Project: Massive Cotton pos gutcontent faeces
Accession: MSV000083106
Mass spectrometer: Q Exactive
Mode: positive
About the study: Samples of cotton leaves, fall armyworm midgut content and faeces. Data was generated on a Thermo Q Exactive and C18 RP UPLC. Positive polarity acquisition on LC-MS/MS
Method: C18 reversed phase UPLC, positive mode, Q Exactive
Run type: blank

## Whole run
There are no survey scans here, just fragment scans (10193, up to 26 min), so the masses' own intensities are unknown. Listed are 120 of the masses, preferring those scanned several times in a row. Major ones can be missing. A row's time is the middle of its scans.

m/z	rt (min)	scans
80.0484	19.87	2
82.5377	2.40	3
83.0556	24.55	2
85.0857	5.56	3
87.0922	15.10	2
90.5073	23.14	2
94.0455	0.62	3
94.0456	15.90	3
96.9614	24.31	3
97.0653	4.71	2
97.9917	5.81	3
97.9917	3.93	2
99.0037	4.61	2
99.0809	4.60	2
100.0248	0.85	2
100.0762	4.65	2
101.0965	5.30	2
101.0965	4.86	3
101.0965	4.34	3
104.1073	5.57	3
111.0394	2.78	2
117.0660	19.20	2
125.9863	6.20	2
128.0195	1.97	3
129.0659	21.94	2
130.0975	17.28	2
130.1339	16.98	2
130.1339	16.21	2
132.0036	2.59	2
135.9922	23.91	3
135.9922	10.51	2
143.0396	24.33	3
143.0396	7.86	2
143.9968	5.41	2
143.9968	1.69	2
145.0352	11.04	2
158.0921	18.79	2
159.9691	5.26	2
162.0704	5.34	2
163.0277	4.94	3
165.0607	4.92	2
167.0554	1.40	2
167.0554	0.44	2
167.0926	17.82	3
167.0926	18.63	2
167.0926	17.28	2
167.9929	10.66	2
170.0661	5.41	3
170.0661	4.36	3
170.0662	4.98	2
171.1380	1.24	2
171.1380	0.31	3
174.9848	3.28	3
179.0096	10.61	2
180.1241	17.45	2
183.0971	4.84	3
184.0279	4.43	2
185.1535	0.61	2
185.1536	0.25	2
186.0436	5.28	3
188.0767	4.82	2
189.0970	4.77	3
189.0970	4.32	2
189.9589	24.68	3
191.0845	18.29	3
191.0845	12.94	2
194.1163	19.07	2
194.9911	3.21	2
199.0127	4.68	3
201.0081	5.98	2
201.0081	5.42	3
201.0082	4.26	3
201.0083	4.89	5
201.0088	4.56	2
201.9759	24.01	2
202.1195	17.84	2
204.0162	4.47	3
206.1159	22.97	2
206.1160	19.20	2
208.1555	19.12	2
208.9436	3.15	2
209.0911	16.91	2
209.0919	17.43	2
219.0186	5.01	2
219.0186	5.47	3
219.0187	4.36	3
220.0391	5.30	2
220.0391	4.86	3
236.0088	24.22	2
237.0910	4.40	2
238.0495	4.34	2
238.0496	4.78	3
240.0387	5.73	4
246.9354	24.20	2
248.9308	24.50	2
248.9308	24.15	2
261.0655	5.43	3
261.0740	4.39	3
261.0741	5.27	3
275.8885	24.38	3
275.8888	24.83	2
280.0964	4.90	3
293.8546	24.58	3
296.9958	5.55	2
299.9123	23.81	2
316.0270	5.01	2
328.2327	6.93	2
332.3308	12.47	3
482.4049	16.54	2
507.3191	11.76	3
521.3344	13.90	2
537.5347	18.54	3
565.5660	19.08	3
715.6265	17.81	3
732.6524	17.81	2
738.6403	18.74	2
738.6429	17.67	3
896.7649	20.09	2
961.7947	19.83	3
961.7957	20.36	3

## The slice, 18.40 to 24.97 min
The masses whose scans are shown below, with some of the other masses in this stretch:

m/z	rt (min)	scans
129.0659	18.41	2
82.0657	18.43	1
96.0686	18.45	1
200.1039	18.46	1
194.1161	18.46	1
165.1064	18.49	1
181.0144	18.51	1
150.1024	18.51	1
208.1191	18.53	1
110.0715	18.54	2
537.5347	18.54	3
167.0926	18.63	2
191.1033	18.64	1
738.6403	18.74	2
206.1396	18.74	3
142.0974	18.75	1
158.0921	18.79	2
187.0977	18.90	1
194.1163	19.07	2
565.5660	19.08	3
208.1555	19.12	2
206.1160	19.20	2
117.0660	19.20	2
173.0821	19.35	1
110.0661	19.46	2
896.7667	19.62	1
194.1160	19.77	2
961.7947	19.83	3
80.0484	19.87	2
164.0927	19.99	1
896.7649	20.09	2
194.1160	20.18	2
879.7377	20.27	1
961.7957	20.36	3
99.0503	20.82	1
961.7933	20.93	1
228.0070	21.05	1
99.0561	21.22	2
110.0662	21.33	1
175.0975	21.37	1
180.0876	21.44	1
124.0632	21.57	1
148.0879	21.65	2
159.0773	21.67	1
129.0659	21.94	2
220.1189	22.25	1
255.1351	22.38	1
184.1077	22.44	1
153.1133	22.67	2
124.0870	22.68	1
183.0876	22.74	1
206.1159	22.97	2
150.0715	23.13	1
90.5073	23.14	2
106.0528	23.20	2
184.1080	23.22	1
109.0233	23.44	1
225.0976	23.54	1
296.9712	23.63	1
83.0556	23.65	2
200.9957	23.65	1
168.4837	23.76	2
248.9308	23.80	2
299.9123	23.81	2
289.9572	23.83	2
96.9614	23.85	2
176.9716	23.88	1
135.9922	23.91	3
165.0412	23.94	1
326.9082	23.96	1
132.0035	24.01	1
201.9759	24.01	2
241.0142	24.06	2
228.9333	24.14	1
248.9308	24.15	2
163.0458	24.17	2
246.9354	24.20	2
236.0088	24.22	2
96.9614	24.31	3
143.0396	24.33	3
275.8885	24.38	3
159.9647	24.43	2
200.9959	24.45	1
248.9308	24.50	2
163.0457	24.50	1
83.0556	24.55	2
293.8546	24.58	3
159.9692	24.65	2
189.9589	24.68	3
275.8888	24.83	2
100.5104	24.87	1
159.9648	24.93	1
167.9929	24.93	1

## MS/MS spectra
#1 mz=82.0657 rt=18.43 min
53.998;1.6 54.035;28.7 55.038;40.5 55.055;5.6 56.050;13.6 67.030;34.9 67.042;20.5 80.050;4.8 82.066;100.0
Ion C5H8N+, likely [M+H]+ of C5H7N; structure open.

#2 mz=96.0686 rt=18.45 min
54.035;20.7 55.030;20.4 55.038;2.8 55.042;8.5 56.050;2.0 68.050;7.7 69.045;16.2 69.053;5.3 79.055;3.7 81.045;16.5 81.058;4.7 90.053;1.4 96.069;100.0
Low-mass fragments fit 81.045 C4H5N2+, 69.045 C3H5N2+, 68.050 C4H6N+, 56.050 C3H6N+, 55.030 C2H3N2+, 54.035 C3H4N+.

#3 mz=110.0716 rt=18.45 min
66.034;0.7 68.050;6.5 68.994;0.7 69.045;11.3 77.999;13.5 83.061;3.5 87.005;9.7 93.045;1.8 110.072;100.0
Ion formula C5H8N3+; adduct and structure open.

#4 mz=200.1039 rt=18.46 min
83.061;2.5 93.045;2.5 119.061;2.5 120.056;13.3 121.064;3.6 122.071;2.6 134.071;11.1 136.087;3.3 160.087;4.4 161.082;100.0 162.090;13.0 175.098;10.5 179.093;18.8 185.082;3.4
Low-mass fragments fit 134.071 C7H8N3+.

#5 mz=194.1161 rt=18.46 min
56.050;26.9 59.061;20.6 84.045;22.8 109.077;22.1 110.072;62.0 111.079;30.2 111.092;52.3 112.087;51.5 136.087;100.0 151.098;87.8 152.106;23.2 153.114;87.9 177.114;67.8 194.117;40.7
Neutral losses: C2H2O to 152.106. Low-mass fragments fit 153.114 C7H13N4+, 136.087 C7H10N3+, 84.045 C4H6NO+, 59.061 C2H7N2+, 56.050 C3H6N+. Often a marker: 84.045 (glutamate or glutamine fragment); isomers are possible.

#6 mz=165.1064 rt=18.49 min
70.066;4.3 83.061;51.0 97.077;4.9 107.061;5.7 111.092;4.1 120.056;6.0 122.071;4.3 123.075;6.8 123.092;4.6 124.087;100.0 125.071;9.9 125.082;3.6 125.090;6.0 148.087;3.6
Unassigned.

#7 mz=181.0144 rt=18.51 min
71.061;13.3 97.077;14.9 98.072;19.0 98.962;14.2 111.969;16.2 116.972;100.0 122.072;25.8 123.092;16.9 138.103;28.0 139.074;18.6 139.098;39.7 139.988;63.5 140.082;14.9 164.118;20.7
Likely nickel adduct ion: NiC6H9N3+.

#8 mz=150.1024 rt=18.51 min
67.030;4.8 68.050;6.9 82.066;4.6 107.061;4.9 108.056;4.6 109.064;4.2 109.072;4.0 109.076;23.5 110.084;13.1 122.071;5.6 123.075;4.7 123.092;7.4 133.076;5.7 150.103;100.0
Ion formula C8H12N3+; adduct and structure open.
Annotated peaks: m/z 67.030 C3H3N2+ (C5H9N lost); m/z 68.050 C4H6N+ (C4H6N2 lost); m/z 82.066 C5H8N+ (C3H4N2 lost); m/z 107.061 C6H7N2+ (C2H5N lost); m/z 108.056 C5H6N3+ (C3H6 lost); m/z 109.064 C5H7N3+•; m/z 109.076 C6H9N2+ (C2H3N lost); m/z 122.071 C6H8N3+ (C2H4 lost); m/z 123.092 C7H11N2+ (HCN lost); m/z 133.076 C8H9N2+ (NH3 lost); m/z 150.103 C8H12N3+ (precursor)

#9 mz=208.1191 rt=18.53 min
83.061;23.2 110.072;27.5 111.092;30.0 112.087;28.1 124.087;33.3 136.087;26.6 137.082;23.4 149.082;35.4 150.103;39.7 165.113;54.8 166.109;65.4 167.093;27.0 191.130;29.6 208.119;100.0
Best ion formula, uncertain: C9H14N5O+.
Annotated peaks: m/z 83.061 C4H7N2+; m/z 110.072 C5H8N3+ (C4H6N2O lost); m/z 111.092 C6H11N2+ (C3H3N3O lost); m/z 112.087 C5H10N3+ (C4H4N2O lost); m/z 124.087 C6H10N3+ (C3H4N2O lost); m/z 136.087 C7H10N3+ (C2H4N2O lost); m/z 137.082 C6H9N4+ (C3H5NO lost); m/z 149.082 C7H9N4+ (C2H5NO lost); m/z 150.103 C8H12N3+ (CH2N2O lost); m/z 165.113 C8H13N4+ (HNCO lost); m/z 166.109 C7H12N5+ (C2H2O lost); m/z 167.093 C7H11N4O+ (C2H3N lost); m/z 208.119 C9H14N5O+ (precursor)

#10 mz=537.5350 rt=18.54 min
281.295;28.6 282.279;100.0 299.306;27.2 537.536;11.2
Ion formula C34H69N2O2+; adduct and structure open.

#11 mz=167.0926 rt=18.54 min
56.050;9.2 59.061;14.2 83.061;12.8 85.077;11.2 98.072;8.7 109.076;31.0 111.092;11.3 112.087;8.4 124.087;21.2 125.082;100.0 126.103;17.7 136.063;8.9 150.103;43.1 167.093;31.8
Ion C7H11N4O+, likely [M+H]+ of C7H10N4O; structure open. Class: Organonitrogen compounds.
Annotated peaks: m/z 56.050 C3H6N+; m/z 59.061 C2H7N2+; m/z 83.061 C4H7N2+ (C3H4N2O lost); m/z 85.077 C4H9N2+ (C3H2N2O lost); m/z 98.072 C4H8N3+ (C3H3NO lost); m/z 109.076 C6H9N2+ (CH2N2O lost); m/z 111.092 C6H11N2+ (CN2O lost); m/z 112.087 C5H10N3+ (C2HNO lost); m/z 124.087 C6H10N3+ (HNCO lost); m/z 125.082 C5H9N4+ (C2H2O lost); m/z 167.093 C7H11N4O+ (precursor)
Chance of each structure for C7H10N4O [M+H]+: CC(=O)Nc1nc(C)nc(C)n1 (in silico) (9%); CC(=O)Nc1nnc(C)c(C)n1 (in silico) (5%); N-(4-amino-2-methylpyrimidin-5-yl)acetamide, CC(=O)Nc1cnc(C)nc1N (4%); not listed (82%)

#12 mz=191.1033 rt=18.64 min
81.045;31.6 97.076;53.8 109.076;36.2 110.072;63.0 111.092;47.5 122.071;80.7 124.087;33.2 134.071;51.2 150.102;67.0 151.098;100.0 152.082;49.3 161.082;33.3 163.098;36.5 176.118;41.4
Low-mass fragments fit 150.102 C8H12N3+, 134.071 C7H8N3+, 124.087 C6H10N3+, 122.071 C6H8N3+, 111.092 C6H11N2+, 110.072 C5H8N3+, 97.076 C5H9N2+. Often a marker: 110.072 (histidine immonium); isomers are possible.

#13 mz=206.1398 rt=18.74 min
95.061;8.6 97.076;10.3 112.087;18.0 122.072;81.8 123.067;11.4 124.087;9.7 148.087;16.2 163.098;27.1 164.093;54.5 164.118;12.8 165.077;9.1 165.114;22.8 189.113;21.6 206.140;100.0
Best ion formula, uncertain: C10H16N5+.
Annotated peaks: m/z 95.061 C5H7N2+; m/z 97.076 C5H9N2+; m/z 112.087 C5H10N3+ (C5H6N2 lost); m/z 122.072 C6H8N3+ (C4H8N2 lost); m/z 123.067 C5H7N4+ (C5H9N lost); m/z 124.087 C6H10N3+ (C4H6N2 lost); m/z 148.087 C8H10N3+ (C2H6N2 lost); m/z 163.098 C8H11N4+ (C2H5N lost); m/z 164.093 C7H10N5+ (C3H6 lost); m/z 164.118 C9H14N3+ (CH2N2 lost); m/z 165.114 C8H13N4+ (C2H3N lost); m/z 189.113 C10H13N4+ (NH3 lost); m/z 206.140 C10H16N5+ (precursor)

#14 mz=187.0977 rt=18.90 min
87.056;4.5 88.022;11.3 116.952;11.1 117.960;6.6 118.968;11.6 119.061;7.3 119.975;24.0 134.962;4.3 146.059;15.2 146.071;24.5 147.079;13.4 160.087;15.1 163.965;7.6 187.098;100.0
Best ion formula, uncertain: C10H11N4+.

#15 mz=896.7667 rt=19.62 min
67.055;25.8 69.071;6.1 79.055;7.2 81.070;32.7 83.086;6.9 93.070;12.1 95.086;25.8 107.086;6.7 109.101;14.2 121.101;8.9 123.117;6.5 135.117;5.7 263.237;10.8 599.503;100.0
[M+NH4]+ of TG 54:6, C57H98O6 (rule-based lipid annotation).
Annotated peaks: m/z 67.055 C5H7+; m/z 69.071 C5H9+; m/z 79.055 C6H7+; m/z 81.070 C6H9+; m/z 83.086 C6H11+; m/z 93.070 C7H9+; m/z 95.086 C7H11+; m/z 107.086 C8H11+; m/z 109.101 C8H13+; m/z 121.101 C9H13+; m/z 123.117 C9H15+; m/z 135.117 C10H15+

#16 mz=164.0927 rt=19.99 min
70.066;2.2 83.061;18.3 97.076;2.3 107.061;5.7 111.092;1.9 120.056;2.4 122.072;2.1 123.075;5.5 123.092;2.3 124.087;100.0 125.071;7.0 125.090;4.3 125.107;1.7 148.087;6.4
Best ion formula, uncertain: C7H10N5+. This ion alone may not settle the call.
Annotated peaks: m/z 83.061 C4H7N2+ (C3H3N3 lost); m/z 107.061 C6H7N2+ (CH3N3 lost); m/z 124.087 C6H10N3+ (CN2 lost)

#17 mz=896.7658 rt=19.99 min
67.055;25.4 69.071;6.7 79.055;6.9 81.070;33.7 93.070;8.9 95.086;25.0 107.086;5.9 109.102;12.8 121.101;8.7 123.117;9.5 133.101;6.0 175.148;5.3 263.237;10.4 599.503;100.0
triacylglycerol; TG 54:6; C57H98O6; [M+NH4]+. Only the total of carbons and double bonds is known.
Annotated peaks: m/z 67.055 C5H7+; m/z 69.071 C5H9+; m/z 79.055 C6H7+; m/z 81.070 C6H9+; m/z 93.070 C7H9+; m/z 95.086 C7H11+; m/z 107.086 C8H11+; m/z 109.102 C8H13+; m/z 121.101 C9H13+; m/z 123.117 C9H15+; m/z 133.101 C10H13+; m/z 175.148 C13H19+; m/z 599.503 C39H67O4+

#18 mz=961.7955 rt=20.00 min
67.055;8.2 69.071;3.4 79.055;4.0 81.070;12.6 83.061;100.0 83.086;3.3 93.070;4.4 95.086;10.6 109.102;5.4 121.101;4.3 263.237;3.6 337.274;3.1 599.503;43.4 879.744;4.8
Low-mass fragments fit 109.102 C8H13+, 95.086 C7H11+, 83.061 C4H7N2+, 81.070 C6H9+, 67.055 C5H7+.

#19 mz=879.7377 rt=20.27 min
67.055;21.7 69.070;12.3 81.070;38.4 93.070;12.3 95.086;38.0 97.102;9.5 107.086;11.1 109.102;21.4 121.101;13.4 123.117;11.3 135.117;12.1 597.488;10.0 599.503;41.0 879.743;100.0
Low-mass fragments fit 135.117 C10H15+, 123.117 C9H15+, 121.101 C9H13+, 109.102 C8H13+, 107.086 C8H11+, 97.102 C7H13+, 95.086 C7H11+, 93.070 C7H9+, 81.070 C6H9+, 69.070 C5H9+, 67.055 C5H7+.

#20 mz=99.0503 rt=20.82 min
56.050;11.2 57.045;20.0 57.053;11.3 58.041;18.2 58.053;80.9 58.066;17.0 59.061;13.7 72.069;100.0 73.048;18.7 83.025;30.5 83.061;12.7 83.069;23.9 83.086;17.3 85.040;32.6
No confident match or formula.

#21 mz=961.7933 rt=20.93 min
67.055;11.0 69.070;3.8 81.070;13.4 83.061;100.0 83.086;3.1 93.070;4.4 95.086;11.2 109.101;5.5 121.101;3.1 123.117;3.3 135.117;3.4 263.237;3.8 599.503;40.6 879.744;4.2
Low-mass fragments fit 109.101 C8H13+, 95.086 C7H11+, 83.061 C4H7N2+, 81.070 C6H9+, 67.055 C5H7+.

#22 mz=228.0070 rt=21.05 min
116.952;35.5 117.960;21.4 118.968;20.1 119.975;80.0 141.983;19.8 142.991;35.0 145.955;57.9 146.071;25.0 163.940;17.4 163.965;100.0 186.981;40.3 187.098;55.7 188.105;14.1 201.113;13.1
Likely metal adduct ion.

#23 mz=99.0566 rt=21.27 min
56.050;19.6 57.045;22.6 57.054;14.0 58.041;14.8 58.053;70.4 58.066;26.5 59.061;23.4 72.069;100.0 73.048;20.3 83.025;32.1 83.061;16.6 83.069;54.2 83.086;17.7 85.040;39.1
Neutral losses: C2H2O to 57.045, HNCO to 56.050. Low-mass fragments fit 85.040 C3H5N2O+, 83.061 C4H7N2+, 83.025 C3H3N2O+, 59.061 C2H7N2+, 57.045 C2H5N2+, 56.050 C3H6N+.

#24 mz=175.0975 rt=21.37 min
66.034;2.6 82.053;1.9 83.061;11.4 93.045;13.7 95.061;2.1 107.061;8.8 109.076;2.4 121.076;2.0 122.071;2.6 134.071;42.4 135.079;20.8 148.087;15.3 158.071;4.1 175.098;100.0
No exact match. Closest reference: a known compound, CCc1noc(C2CN=CNC2)n1 ([M+H-H2O]+ 163.0978), shifted by +12.0000 (+C). (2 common, 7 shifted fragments) That gives C9H11N4+. Treat the relationship as a lead only.
Annotated peaks: m/z 66.034 C4H4N+; m/z 93.045 C5H5N2+ (C4H6N2 lost); m/z 95.061 C5H7N2+ (C4H4N2 lost); m/z 107.061 C6H7N2+ (C3H4N2 lost); m/z 109.076 C6H9N2+ (C3H2N2 lost); m/z 121.076 C7H9N2+ (C2H2N2 lost); m/z 122.071 C6H8N3+ (C3H3N lost); m/z 134.071 C7H8N3+ (C2H3N lost); m/z 135.079 C7H9N3+•; m/z 148.087 C8H10N3+ (HCN lost); m/z 175.098 C9H11N4+ (precursor)

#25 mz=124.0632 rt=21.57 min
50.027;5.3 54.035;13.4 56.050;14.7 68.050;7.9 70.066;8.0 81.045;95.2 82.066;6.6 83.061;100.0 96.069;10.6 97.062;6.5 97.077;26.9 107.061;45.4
Neutral losses: CO to 96.069. Low-mass fragments fit 107.061 C6H7N2+, 83.061 C4H7N2+, 82.066 C5H8N+, 81.045 C4H5N2+, 70.066 C4H8N+, 68.050 C4H6N+, 56.050 C3H6N+, 54.035 C3H4N+.

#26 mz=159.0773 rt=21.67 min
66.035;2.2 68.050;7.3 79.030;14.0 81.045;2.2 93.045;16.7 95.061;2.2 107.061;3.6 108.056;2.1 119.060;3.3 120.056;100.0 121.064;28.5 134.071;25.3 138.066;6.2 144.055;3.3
Low-mass fragments fit 93.045 C5H5N2+, 68.050 C4H6N+.

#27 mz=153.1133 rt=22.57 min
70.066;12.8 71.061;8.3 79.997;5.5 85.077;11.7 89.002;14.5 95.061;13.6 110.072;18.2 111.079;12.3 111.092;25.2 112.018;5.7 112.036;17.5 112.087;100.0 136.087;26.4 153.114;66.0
Ion formula C7H13N4+; adduct and structure open. A better scan would help confirm this.
Annotated peaks: m/z 70.066 C4H8N+ (C3H5N3 lost); m/z 71.061 C3H7N2+ (C4H6N2 lost); m/z 85.077 C4H9N2+ (C3H4N2 lost); m/z 95.061 C5H7N2+ (C2H6N2 lost); m/z 110.072 C5H8N3+ (C2H5N lost); m/z 111.092 C6H11N2+ (CH2N2 lost); m/z 112.087 C5H10N3+ (C2H3N lost); m/z 136.087 C7H10N3+ (NH3 lost); m/z 153.114 C7H13N4+ (precursor)

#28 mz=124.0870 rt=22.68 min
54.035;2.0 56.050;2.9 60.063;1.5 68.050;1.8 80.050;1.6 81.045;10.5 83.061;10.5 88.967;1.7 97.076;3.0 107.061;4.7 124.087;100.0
Level 3: related to the [M+H]+ ion of 5-methylcytosine, Cc1cnc(=O)[nH]c1N, with +CH2 -O (-1.9793 Da). (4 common, 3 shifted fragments) Formula C6H9N3, [M+H]+. The link is tentative.
Annotated peaks: m/z 54.035 C3H4N+ (C3H6N2 lost); m/z 56.050 C3H6N+ (C3H4N2 lost); m/z 80.050 C5H6N+ (CH4N2 lost); m/z 81.045 C4H5N2+ (C2H5N lost); m/z 83.061 C4H7N2+ (C2H3N lost); m/z 107.061 C6H7N2+ (NH3 lost); m/z 124.087 C6H10N3+ (precursor)

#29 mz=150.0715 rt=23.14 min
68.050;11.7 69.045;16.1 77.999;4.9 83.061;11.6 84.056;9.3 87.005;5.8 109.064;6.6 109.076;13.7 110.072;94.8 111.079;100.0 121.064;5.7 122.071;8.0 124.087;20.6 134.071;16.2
No annotation.

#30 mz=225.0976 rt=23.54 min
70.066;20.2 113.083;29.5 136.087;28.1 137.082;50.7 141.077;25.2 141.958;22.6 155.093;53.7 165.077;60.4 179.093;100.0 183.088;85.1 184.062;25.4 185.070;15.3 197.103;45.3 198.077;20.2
Tentative formulas, best first: C9H13N4O3+ 0.76. If right, neutral C9H12N4O3, [M+H]+. If C9H13N4O3+: assigned ions: 197.103 C8H13N4O2+, 183.088 C7H11N4O2+, 179.093 C8H11N4O+, 165.077 C7H9N4O+, 155.093 C6H11N4O+, 141.077 C5H9N4O+, 137.082 C6H9N4+, 136.087 C7H10N3+, 113.083 C4H9N4+, 70.066 C4H8N+. Neutral losses: CO to 197.103, C2H2O to 183.088, CH2O2 to 179.093, C2H4O2 to 165.077.

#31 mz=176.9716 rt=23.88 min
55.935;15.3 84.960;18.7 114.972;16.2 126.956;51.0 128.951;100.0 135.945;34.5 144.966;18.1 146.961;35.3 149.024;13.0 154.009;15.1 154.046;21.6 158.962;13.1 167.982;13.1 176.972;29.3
Best ion formula, uncertain: C3H7Cl2O4+.

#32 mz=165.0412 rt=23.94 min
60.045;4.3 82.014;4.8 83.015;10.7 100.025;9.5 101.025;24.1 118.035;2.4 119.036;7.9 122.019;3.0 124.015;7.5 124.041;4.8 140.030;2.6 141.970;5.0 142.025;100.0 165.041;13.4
Neutral losses: CH2O2 + H2O to 101.025. Low-mass fragments fit 119.036 C5H3N4+.

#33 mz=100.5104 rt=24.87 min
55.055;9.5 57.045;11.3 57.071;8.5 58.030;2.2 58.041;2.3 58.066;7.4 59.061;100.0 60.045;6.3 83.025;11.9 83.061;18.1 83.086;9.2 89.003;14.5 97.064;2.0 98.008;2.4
Unassigned.

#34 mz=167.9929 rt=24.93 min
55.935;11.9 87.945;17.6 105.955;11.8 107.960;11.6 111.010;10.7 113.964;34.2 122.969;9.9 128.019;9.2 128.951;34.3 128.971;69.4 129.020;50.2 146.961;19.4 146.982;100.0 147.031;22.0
Likely inorganic or metal-containing ion.

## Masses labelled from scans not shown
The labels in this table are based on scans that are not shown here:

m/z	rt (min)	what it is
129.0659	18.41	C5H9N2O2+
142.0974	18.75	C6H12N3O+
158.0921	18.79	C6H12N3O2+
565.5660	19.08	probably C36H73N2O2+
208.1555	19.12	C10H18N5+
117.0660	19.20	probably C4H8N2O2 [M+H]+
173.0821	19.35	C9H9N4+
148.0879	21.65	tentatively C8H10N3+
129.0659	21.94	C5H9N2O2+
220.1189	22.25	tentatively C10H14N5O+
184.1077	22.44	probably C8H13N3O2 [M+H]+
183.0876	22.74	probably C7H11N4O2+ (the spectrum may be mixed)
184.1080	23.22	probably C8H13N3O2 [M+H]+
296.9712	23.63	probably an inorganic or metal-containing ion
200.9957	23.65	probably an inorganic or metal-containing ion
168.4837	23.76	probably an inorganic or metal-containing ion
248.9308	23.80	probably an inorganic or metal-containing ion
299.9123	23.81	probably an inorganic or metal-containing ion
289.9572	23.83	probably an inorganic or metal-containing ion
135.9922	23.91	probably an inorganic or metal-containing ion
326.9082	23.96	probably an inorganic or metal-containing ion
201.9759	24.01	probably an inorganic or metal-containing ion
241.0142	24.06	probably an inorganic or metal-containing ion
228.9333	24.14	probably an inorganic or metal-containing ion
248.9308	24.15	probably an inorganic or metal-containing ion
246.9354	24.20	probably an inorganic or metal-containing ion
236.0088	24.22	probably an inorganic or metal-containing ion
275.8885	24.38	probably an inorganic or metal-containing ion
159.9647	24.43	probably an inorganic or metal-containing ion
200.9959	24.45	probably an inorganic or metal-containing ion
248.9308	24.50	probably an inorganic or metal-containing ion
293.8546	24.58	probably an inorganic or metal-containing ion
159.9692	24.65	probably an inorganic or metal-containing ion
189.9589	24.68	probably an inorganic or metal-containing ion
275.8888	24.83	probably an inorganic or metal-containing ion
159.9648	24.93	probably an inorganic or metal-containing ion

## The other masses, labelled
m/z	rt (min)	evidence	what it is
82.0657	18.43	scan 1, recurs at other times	probably C5H7N [M+H]+ (perhaps background, or a peak's tail)
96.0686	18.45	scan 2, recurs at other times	unknown (perhaps background, or a peak's tail)
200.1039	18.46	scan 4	unknown
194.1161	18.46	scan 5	unknown
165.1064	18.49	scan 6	unknown
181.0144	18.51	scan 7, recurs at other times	probably a nickel adduct ion (perhaps background, or a peak's tail)
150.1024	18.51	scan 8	C8H12N3+
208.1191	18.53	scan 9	tentatively C9H14N5O+
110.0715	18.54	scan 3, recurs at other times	probably C5H8N3+ (perhaps background, or a peak's tail)
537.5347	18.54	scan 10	probably C34H69N2O2+
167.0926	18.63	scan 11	probably C7H10N4O [M+H]+
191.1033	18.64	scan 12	unknown
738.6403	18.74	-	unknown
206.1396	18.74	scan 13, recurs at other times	tentatively C10H16N5+ (perhaps background, or a peak's tail)
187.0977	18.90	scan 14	tentatively C10H11N4+
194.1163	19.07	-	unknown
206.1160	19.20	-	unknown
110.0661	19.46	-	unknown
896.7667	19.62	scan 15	TG 54:6, C57H98O6 [M+NH4]+
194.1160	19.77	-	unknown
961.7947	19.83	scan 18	unknown
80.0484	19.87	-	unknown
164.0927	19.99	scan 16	tentatively C7H10N5+
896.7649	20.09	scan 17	TG 54:6, C57H98O6 [M+NH4]+
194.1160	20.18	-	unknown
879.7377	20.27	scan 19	unknown
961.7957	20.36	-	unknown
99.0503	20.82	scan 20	unknown
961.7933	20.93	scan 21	unknown
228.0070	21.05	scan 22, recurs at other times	probably a metal adduct ion (perhaps background, or a peak's tail)
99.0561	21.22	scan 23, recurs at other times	unknown (perhaps background, or a peak's tail)
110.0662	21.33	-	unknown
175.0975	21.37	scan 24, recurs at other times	C9H11N4+ (perhaps background, or a peak's tail)
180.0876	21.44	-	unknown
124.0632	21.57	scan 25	unknown
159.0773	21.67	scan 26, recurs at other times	unknown (perhaps background, or a peak's tail)
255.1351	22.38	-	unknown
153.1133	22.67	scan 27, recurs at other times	probably C7H13N4+ (perhaps background, or a peak's tail)
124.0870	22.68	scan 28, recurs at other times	probably C6H9N3 [M+H]+ (perhaps background, or a peak's tail)
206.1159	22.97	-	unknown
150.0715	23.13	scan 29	unknown
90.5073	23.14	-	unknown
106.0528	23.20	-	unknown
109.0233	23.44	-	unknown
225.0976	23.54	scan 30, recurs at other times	unknown (perhaps background, or a peak's tail)
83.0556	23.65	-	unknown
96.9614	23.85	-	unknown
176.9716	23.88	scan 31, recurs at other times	tentatively C3H7Cl2O4+ (perhaps background, or a peak's tail)
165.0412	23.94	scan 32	unknown
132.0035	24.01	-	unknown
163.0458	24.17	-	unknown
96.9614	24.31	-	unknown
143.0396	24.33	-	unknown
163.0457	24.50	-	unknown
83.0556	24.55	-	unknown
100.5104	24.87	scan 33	unknown
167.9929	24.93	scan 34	probably an inorganic or metal-containing ion